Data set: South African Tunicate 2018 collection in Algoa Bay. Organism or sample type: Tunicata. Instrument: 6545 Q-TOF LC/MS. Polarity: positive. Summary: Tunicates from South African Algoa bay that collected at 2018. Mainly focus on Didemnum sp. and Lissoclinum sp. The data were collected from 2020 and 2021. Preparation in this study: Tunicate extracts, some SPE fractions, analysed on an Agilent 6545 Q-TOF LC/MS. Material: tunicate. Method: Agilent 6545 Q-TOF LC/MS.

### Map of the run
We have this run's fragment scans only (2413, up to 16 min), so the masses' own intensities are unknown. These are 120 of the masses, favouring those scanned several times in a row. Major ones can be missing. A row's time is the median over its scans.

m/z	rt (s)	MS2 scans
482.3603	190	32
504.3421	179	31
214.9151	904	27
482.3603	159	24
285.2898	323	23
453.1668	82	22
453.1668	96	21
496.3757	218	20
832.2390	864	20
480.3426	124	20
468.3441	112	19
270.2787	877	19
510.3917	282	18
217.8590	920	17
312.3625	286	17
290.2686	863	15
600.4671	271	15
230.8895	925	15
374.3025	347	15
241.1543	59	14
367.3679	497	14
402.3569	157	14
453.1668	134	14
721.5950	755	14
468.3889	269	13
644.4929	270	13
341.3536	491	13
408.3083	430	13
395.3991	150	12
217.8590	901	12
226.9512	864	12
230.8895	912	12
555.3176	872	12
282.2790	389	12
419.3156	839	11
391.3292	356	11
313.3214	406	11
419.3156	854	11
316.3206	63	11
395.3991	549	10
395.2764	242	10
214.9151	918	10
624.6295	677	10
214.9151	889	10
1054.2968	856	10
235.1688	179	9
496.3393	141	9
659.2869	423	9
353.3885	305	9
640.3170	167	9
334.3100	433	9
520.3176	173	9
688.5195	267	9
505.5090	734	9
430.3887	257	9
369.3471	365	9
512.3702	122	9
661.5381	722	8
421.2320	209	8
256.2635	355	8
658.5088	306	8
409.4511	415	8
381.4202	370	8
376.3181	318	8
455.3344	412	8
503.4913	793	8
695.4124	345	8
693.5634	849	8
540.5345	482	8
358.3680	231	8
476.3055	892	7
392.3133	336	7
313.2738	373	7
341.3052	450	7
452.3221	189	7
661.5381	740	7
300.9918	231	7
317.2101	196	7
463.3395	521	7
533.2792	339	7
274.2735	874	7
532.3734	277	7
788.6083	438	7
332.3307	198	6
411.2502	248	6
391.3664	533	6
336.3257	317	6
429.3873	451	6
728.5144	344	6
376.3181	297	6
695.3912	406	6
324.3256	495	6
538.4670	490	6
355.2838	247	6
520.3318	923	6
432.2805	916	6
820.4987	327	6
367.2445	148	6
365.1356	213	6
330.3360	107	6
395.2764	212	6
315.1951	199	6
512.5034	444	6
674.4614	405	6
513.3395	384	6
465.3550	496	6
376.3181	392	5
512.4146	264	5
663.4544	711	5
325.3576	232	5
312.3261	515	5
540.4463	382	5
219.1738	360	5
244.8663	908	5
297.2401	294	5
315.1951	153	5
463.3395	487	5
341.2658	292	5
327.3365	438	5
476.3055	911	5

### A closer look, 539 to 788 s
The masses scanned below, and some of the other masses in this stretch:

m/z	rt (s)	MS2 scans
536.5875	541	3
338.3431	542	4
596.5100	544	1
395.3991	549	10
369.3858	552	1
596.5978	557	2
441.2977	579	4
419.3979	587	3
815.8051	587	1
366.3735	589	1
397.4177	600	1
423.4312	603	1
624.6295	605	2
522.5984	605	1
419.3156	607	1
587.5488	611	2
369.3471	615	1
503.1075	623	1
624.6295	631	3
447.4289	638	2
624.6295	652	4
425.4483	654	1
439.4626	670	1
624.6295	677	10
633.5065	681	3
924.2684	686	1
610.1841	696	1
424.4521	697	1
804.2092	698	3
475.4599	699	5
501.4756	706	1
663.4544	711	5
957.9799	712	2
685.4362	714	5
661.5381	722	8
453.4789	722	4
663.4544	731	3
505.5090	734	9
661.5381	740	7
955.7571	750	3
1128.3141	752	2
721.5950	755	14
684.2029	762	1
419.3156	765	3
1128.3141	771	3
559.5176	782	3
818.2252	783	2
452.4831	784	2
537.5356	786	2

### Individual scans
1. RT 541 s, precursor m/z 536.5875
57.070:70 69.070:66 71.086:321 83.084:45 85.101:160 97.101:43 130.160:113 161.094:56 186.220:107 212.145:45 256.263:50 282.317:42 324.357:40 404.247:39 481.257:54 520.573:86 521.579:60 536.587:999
Small ions: 97.101 C7H13+, 85.101 C6H13+, 71.086 C5H11+, 69.070 C5H9+, 57.070 C4H9+.

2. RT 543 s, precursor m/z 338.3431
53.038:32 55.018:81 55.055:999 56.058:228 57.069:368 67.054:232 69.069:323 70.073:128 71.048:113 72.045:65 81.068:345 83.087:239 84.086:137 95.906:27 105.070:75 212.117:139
The ion is C22H44NO+. Estimated probability 0.99.
Fragment ions: 105.070 C8H9+ | 72.045 C3H6NO+ | 71.048 C4H7O+ | 69.069 C5H9+ | 67.054 C5H7+ | 57.069 C4H9+ | 55.055 C4H7+ | 55.018 C3H3O+

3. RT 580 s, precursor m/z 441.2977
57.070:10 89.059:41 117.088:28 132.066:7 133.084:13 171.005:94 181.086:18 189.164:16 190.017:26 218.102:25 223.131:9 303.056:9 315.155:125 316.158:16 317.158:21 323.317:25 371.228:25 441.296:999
Likely formula C26H42O4 ([M+Na]+, ion C26H42NaO4+). Estimated probability 0.79. Class: Benzene and substituted derivatives.
Fragment ions: 441.296 C26H42NaO4+ (precursor) | 315.155 C17H24NaO4+ loss of C9H18 | 223.131 C11H20NaO3+ | 189.164 C14H21+ | 181.086 C10H13O3+ | 57.070 C4H9+
Chance of each structure for C26H42O4 [M+Na]+: Diisononyl phthalate, CC(C)CCCCCCOC(=O)c1ccccc1C(=O)OCCCCCCC(C)C, p=43% | bis(2,4-dimethylheptyl) benzene-1,2-dicarboxylate, CCCC(C)CC(C)COC(=O)c1ccccc1C(=O)OCC(C)CC(C)CCC, p=4% | CCCCC(CC)CCOC(=O)c1ccccc1C(=O)OCC(C)CCC(C)CC, p=4% | bis(2-ethylheptyl) benzene-1,2-dicarboxylate, CCCCCC(CC)COC(=O)c1ccccc1C(=O)OCC(CC)CCCCC, p=3% | other, p=46%

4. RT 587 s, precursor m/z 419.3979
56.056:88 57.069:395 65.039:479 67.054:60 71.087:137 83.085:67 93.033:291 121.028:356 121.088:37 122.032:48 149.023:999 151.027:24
Small ions: 83.085 C6H11+, 67.054 C5H7+, 65.039 C5H5+, 57.069 C4H9+.

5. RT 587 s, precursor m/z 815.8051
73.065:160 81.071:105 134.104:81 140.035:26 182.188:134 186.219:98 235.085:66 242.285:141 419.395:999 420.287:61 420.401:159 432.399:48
Ion formula probably C50H104N4NaO2+. This ion alone may not settle the call. Estimated probability 0.76.
Fragment ions: 419.395 C25H52N2NaO+ | 242.285 C16H36N+ | 73.065 C4H9O+

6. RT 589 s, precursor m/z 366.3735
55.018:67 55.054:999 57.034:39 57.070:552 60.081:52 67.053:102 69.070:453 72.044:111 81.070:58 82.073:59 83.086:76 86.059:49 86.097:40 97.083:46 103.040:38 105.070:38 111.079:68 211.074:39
Likely formula C24H47NO ([M+H]+, ion C24H48NO+). This scan alone may not settle the call. Estimated probability 0.81.
Fragment ions: 86.097 C5H12N+ | 83.086 C6H11+ | 81.070 C6H9+ | 72.044 C3H6NO+ | 69.070 C5H9+ | 67.053 C5H7+ | 60.081 C3H10N+ | 57.070 C4H9+ | 55.054 C4H7+ | 55.018 C3H3O+

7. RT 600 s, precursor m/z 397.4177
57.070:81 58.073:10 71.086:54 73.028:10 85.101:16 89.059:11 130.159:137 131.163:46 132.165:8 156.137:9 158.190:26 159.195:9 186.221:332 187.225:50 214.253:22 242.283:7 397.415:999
Likely formula C25H52N2O ([M+H]+, ion C25H53N2O+). Estimated probability 0.97.
Fragment ions: 397.415 C25H53N2O+ (precursor) | 214.253 C14H32N+ loss of C11H21NO | 186.221 C12H28N+ | 158.190 C10H24N+ | 130.159 C8H20N+ | 85.101 C6H13+ | 71.086 C5H11+ | 57.070 C4H9+

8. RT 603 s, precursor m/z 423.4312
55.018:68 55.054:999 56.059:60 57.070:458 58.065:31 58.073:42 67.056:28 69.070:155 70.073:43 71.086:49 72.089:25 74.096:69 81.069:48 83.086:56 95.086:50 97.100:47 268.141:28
Likely formula C27H54N2O ([M+H]+, ion C27H55N2O+). Estimated probability 0.95.
Fragment ions: 95.086 C7H11+ | 83.086 C6H11+ | 81.069 C6H9+ | 74.096 C4H12N+ | 71.086 C5H11+ | 69.070 C5H9+ | 57.070 C4H9+ | 55.054 C4H7+ | 55.018 C3H3O+

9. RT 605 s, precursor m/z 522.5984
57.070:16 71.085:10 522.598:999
The ion is C36H76N+. This scan alone may not settle the call. Estimated probability 0.97.
Fragment ions: 522.598 C36H76N+ (precursor) | 71.085 C5H11+ | 57.070 C4H9+

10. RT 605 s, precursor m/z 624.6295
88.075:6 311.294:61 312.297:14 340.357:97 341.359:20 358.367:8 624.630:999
[M+H]+ of C40H81NO3; probably 2-[2-hydroxyethyl(octadecyl)amino]ethyl octadecanoate, CCCCCCCCCCCCCCCCCCN(CCO)CCOC(=O)CCCCCCCCCCCCCCCCC or a near isomer. Estimated probability 0.70. Class: Fatty Acyls.
Fragment ions: 624.630 C40H82NO3+ (precursor) | 358.367 C22H48NO2+ | 340.357 C22H46NO+ | 311.294 C20H39O2+ | 88.075 C4H10NO+

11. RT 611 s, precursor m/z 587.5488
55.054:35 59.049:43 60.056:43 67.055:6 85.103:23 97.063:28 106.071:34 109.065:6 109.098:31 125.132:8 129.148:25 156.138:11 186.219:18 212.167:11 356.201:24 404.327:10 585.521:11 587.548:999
Tentatively N-[2-(hexadecanoylamino)ethyl]octadecanamide, CCCCCCCCCCCCCCCCCC(=O)NCCNC(=O)CCCCCCCCCCCCCCC or a related isomer (C36H72N2O2, [M+Na]+). This ion alone may not settle the call. Estimated probability 0.59.
Fragment ions: 587.548 C36H72N2NaO2+ (precursor) | 156.138 C9H18NO+ | 125.132 C9H17+ | 109.065 C7H9O+ | 97.063 C4H10NaO+ | 67.055 C5H7+ | 59.049 C3H7O+ | 55.054 C4H7+

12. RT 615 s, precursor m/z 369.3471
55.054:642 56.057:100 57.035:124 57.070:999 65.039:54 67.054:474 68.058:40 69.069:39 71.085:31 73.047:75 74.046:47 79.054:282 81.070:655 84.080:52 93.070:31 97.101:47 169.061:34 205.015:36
Formula candidates: C22H45N2O2+ 0.55. The first would be C22H44N2O2 as [M+H]+. Under C22H45N2O2+: assigned product ions: 97.101 C7H13+, 84.080 C5H10N+, 81.070 C6H9+, 79.054 C6H7+, 67.054 C5H7+, 65.039 C5H5+, 57.070 C4H9+, 55.054 C4H7+.

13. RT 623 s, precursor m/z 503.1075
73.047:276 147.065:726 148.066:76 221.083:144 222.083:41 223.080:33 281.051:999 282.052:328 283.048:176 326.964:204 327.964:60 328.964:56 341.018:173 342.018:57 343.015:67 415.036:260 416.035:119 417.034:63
Likely siloxane background ion. Estimated probability 0.95.

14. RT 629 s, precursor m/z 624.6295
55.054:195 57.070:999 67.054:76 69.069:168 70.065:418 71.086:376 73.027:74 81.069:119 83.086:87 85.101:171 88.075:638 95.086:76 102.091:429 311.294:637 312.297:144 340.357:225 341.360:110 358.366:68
Likely formula C40H81NO3 ([M+H]+, ion C40H82NO3+). Estimated probability 0.71.
Fragment ions: 358.366 C22H48NO2+ | 340.357 C22H46NO+ | 311.294 C20H39O2+ | 102.091 C5H12NO+ | 95.086 C7H11+ | 88.075 C4H10NO+ | 85.101 C6H13+ | 83.086 C6H11+ | 73.027 C3H5O2+ | 71.086 C5H11+ | 70.065 C4H8N+ | 69.069 C5H9+ | 67.054 C5H7+ | 57.070 C4H9+ | 55.054 C4H7+
Chance of each structure for C40H81NO3 [M+H]+: 2-[2-hydroxyethyl(octadecyl)amino]ethyl octadecanoate, CCCCCCCCCCCCCCCCCCN(CCO)CCOC(=O)CCCCCCCCCCCCCCCCC, p=48% | other, p=52%

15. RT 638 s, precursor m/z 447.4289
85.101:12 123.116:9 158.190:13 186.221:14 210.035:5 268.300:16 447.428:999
Tentatively 1-dodecyl-3-tetradecylurea, CCCCCCCCCCCCCCNC(=O)NCCCCCCCCCCCC or a related isomer (C27H56N2O, [M+Na]+). Estimated probability 0.67. Class: Organic carbonic acids and derivatives. This ion alone may not settle the call.
Fragment ions: 447.428 C27H56N2NaO+ (precursor) | 268.300 C18H38N+ loss of C9H18NNaO | 186.221 C12H28N+ | 158.190 C10H24N+ | 123.116 C9H15+ | 85.101 C6H13+

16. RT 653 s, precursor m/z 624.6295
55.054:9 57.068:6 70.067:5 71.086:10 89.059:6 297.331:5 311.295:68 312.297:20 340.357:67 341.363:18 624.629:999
Tentatively 2-[2-hydroxyethyl(octadecyl)amino]ethyl octadecanoate, CCCCCCCCCCCCCCCCCCN(CCO)CCOC(=O)CCCCCCCCCCCCCCCCC or a related isomer (C40H81NO3, [M+H]+). Estimated probability 0.69. Class: Fatty Acyls.
Fragment ions: 624.629 C40H82NO3+ (precursor) | 340.357 C22H46NO+ | 311.295 C20H39O2+ | 71.086 C5H11+ | 55.054 C4H7+

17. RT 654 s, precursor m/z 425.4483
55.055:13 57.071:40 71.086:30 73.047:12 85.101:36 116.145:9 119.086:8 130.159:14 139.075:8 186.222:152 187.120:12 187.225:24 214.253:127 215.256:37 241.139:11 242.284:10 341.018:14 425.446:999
[M+H]+ of C27H56N2O; probably 1-dodecyl-3-tetradecylurea, CCCCCCCCCCCCCCNC(=O)NCCCCCCCCCCCC or a near isomer. Estimated probability 0.72. Class: Organic carbonic acids and derivatives.
Fragment ions: 425.446 C27H57N2O+ (precursor) | 242.284 C16H36N+ loss of C11H21NO | 214.253 C14H32N+ | 186.222 C12H28N+ | 130.159 C8H20N+ | 119.086 C9H11+ | 85.101 C6H13+ | 71.086 C5H11+ | 57.071 C4H9+ | 55.055 C4H7+

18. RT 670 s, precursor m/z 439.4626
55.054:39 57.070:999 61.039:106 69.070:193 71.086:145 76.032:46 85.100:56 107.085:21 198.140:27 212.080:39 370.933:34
Likely formula C28H58N2O ([M+H]+, ion C28H59N2O+). Estimated probability 0.81.
Fragment ions: 85.100 C6H13+ | 71.086 C5H11+ | 69.070 C5H9+ | 57.070 C4H9+
Chance of each structure for C28H58N2O [M+H]+: 25-methylhexacosylurea, CC(C)CCCCCCCCCCCCCCCCCCCCCCCCNC(N)=O, p=7% | heptacosylurea, CCCCCCCCCCCCCCCCCCCCCCCCCCCNC(N)=O, p=5% | CCCCCCCCCCCCCCN(CCCCCCCCCCCCCC)N=O (in silico), p=4% | other, p=84%

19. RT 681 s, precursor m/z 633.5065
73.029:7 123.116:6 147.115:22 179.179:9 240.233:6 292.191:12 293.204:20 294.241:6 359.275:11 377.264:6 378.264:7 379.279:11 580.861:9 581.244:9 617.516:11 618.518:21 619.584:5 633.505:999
Ion formula probably C34H69N2O8+. This scan alone may not settle the call.

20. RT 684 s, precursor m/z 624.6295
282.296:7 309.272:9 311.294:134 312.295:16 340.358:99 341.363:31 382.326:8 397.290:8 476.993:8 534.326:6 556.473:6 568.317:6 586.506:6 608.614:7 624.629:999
Tentatively 2-[2-hydroxyethyl(octadecyl)amino]ethyl octadecanoate, CCCCCCCCCCCCCCCCCCN(CCO)CCOC(=O)CCCCCCCCCCCCCCCCC or a related isomer (C40H81NO3, [M+H]+). Estimated probability 0.67. Class: Fatty Acyls.
Fragment ions: 624.629 C40H82NO3+ (precursor) | 340.358 C22H46NO+ | 311.294 C20H39O2+

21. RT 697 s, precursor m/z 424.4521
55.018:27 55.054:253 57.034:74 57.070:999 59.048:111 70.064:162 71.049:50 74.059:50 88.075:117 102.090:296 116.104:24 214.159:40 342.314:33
Likely formula C28H57NO ([M+H]+, ion C28H58NO+). Estimated probability 0.87. Class: Fatty Acyls.
Fragment ions: 102.090 C5H12NO+ | 88.075 C4H10NO+ | 71.049 C4H7O+ | 70.064 C4H8N+ | 59.048 C3H7O+ | 57.070 C4H9+ | 57.034 C3H5O+ | 55.054 C4H7+
Chance of each structure for C28H57NO [M+H]+: octacosanamide, CCCCCCCCCCCCCCCCCCCCCCCCCCCC(N)=O, p=21% | N-dodecylhexadecanamide, CCCCCCCCCCCCCCCC(=O)NCCCCCCCCCCCC, p=4% | N-octylicosanamide, CCCCCCCCCCCCCCCCCCCC(=O)NCCCCCCCC, p=4% | other, p=71%

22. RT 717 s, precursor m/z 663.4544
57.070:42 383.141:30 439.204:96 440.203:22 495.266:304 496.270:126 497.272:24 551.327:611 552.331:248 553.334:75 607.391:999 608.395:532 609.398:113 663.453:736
[M+H]+, C42H63O4P, CC(C)(C)c1ccc(OP(=O)(Oc2ccc(C(C)(C)C)cc2C(C)(C)C)Oc2ccc(C(C)(C)C)cc2C(C)(C)C)c(C(C)(C)C)c1, Tris(2,4-di-tert-butylphenyl)phosphate [level 2].
Fragment ions: 663.453 C42H64O4P+ (precursor) | 607.391 C38H56O4P+ loss of C4H8 | 551.327 C34H48O4P+ loss of C8H16 | 495.266 C30H40O4P+ loss of C12H24 | 439.204 C26H32O4P+ | 383.141 C22H24O4P+

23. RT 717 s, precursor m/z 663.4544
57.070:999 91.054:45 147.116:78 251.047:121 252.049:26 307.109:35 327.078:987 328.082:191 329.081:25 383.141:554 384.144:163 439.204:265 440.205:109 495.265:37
Likely formula C42H63O4P ([M+H]+, ion C42H64O4P+). Estimated probability 0.97. Class: Organic phosphoric acids and derivatives.
Fragment ions: 439.204 C26H32O4P+ | 383.141 C22H24O4P+ | 251.047 C12H12O4P+ | 147.116 C11H15+ | 91.054 C7H7+ | 57.070 C4H9+
Chance of each structure for C42H63O4P [M+H]+: Tris(2,4-di-tert-butylphenyl)phosphate, CC(C)(C)c1ccc(OP(=O)(Oc2ccc(C(C)(C)C)cc2C(C)(C)C)Oc2ccc(C(C)(C)C)cc2C(C)(C)C)c(C(C)(C)C)c1, p=47% | tris[2-(2,4,4-trimethylpentan-2-yl)phenyl] phosphate, CC(C)(C)CC(C)(C)c1ccccc1OP(=O)(Oc1ccccc1C(C)(C)CC(C)(C)C)Oc1ccccc1C(C)(C)CC(C)(C)C, p=5% | other, p=48%

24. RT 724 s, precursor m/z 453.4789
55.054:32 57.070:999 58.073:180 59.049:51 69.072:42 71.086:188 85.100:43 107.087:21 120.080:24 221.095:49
The ion is C29H61N2O+. Estimated probability 1.00.
Fragment ions: 71.086 C5H11+ | 59.049 C3H7O+ | 57.070 C4H9+

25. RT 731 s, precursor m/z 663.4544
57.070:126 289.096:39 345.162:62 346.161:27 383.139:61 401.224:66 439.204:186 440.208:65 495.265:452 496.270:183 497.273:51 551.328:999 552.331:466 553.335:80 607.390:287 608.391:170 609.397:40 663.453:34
Tris(2,4-di-tert-butylphenyl)phosphate, C42H63O4P, [M+H]+, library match (level 2). SMILES CC(C)(C)c1ccc(OP(=O)(Oc2ccc(C(C)(C)C)cc2C(C)(C)C)Oc2ccc(C(C)(C)C)cc2C(C)(C)C)c(C(C)(C)C)c1. Compound class: Organic phosphoric acids and derivatives.
Fragment ions: 663.453 C42H64O4P+ (precursor) | 607.390 C38H56O4P+ loss of C4H8 | 551.328 C34H48O4P+ loss of C8H16 | 495.265 C30H40O4P+ loss of C12H24 | 439.204 C26H32O4P+ | 383.139 C22H24O4P+

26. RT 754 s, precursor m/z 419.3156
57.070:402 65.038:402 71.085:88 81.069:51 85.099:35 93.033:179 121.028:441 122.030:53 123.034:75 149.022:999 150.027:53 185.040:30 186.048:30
Neutral formula C26H42O4 ([M+H]+); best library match Diisononyl phthalate, SMILES CC(C)CCCCCCOC(=O)c1ccccc1C(=O)OCCCCCCC(C)C. A positional isomer or stereoisomer could give the same spectrum.
Fragment ions: 149.022 C8H5O3+ | 121.028 C7H5O2+ | 93.033 C6H5O+ | 71.085 C5H11+ | 65.038 C5H5+ | 57.070 C4H9+

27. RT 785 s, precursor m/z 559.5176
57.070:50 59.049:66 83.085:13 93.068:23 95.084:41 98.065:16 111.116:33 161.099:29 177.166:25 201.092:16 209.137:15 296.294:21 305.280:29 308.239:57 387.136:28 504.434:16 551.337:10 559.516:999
Likely formula C34H68N2O2 ([M+Na]+, ion C34H68N2NaO2+). This ion alone may not settle the call. Estimated probability 0.93.
Fragment ions: 559.516 C34H68N2NaO2+ (precursor) | 305.280 C19H38NaO+ | 296.294 C19H38NO+ | 111.116 C8H15+ | 83.085 C6H11+ | 59.049 C3H7O+ | 57.070 C4H9+

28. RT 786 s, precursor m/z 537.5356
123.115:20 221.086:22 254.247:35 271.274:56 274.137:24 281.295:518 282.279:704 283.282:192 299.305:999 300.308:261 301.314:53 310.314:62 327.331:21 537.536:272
Elutes with scan 27, and the two masses fit one molecule, C34H68N2O2, as [M+Na]+ there and [M+H]+ here. Tentatively N-[2-(hexadecanoylamino)ethyl]hexadecanamide, CCCCCCCCCCCCCCCC(=O)NCCNC(=O)CCCCCCCCCCCCCCC or a related isomer (C34H68N2O2, [M+H]+). Estimated probability 0.66. Class: Fatty Acyls.
Fragment ions: 537.536 C34H69N2O2+ (precursor) | 299.305 C18H39N2O+ | 282.279 C18H36NO+ | 281.295 C18H37N2+ | 271.274 C16H35N2O+

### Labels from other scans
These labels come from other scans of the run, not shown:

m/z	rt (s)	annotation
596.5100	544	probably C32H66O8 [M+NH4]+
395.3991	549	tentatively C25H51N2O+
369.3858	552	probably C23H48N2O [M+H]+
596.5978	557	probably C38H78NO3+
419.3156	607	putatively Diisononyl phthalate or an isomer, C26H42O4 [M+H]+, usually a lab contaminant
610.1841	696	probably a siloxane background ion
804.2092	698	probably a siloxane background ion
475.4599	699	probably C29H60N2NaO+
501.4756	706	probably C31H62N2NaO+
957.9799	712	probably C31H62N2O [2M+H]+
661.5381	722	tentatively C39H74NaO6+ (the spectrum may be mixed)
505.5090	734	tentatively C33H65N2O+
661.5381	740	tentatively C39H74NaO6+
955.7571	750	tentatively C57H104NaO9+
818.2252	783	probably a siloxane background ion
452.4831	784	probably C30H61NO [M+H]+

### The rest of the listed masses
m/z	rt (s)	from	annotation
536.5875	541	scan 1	unlabelled
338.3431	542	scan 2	C22H44NO+
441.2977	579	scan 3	probably C26H42O4 [M+Na]+
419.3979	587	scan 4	unlabelled
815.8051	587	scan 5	tentatively C50H104N4NaO2+
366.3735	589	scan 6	probably C24H47NO [M+H]+
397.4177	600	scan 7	probably C25H52N2O [M+H]+
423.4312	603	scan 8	probably C27H54N2O [M+H]+
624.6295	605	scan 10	likely 2-[2-hydroxyethyl(octadecyl)amino]ethyl octadecanoate or an isomer, C40H81NO3 [M+H]+, usually a lab contaminant
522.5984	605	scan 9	probably C36H76N+
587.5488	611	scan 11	tentatively N-[2-(hexadecanoylamino)ethyl]octadecanamide or an isomer, C36H72N2O2 [M+Na]+, usually a lab contaminant
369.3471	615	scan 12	unlabelled
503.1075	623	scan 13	probably a siloxane background ion
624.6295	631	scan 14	probably C40H81NO3 [M+H]+
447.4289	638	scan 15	tentatively 1-dodecyl-3-tetradecylurea or an isomer, C27H56N2O [M+Na]+, usually a lab contaminant
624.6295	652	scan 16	tentatively 2-[2-hydroxyethyl(octadecyl)amino]ethyl octadecanoate or an isomer, C40H81NO3 [M+H]+, usually a lab contaminant
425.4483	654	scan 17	likely 1-dodecyl-3-tetradecylurea or an isomer, C27H56N2O [M+H]+, usually a lab contaminant
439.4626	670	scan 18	probably C28H58N2O [M+H]+
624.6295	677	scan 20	tentatively 2-[2-hydroxyethyl(octadecyl)amino]ethyl octadecanoate or an isomer, C40H81NO3 [M+H]+, usually a lab contaminant
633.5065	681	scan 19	tentatively C34H69N2O8+
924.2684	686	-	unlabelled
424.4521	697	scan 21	probably C28H57NO [M+H]+
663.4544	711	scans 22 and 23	putatively Tris(2,4-di-tert-butylphenyl)phosphate, C42H63O4P [M+H]+, usually a lab contaminant
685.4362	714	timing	probably [M+Na]+ of the molecule that gives 663.4544 (putatively Tris(2,4-di-tert-butylphenyl)phosphate), usually a lab contaminant
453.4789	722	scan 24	C29H61N2O+
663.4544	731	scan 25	putatively Tris(2,4-di-tert-butylphenyl)phosphate, C42H63O4P [M+H]+, usually a lab contaminant
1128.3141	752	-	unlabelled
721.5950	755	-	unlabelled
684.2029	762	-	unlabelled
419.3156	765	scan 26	putatively Diisononyl phthalate or an isomer, C26H42O4 [M+H]+, usually a lab contaminant
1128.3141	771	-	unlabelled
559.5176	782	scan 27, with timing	probably [M+Na]+ of the molecule that gives 537.5356 (tentatively N-[2-(hexadecanoylamino)ethyl]hexadecanamide or an isomer), usually a lab contaminant
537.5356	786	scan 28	tentatively N-[2-(hexadecanoylamino)ethyl]hexadecanamide or an isomer, C34H68N2O2 [M+H]+, usually a lab contaminant

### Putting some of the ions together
- At 711 s, 2 masses probably come from one molecule, putatively Tris(2,4-di-tert-butylphenyl)phosphate (C42H63O4P), usually a lab contaminant: 663.4544 [M+H]+ and 685.4362 [M+Na]+.
- At 786 s, 2 masses probably come from one molecule, tentatively N-[2-(hexadecanoylamino)ethyl]hexadecanamide or an isomer (C34H68N2O2), usually a lab contaminant: 537.5356 [M+H]+ and 559.5176 [M+Na]+.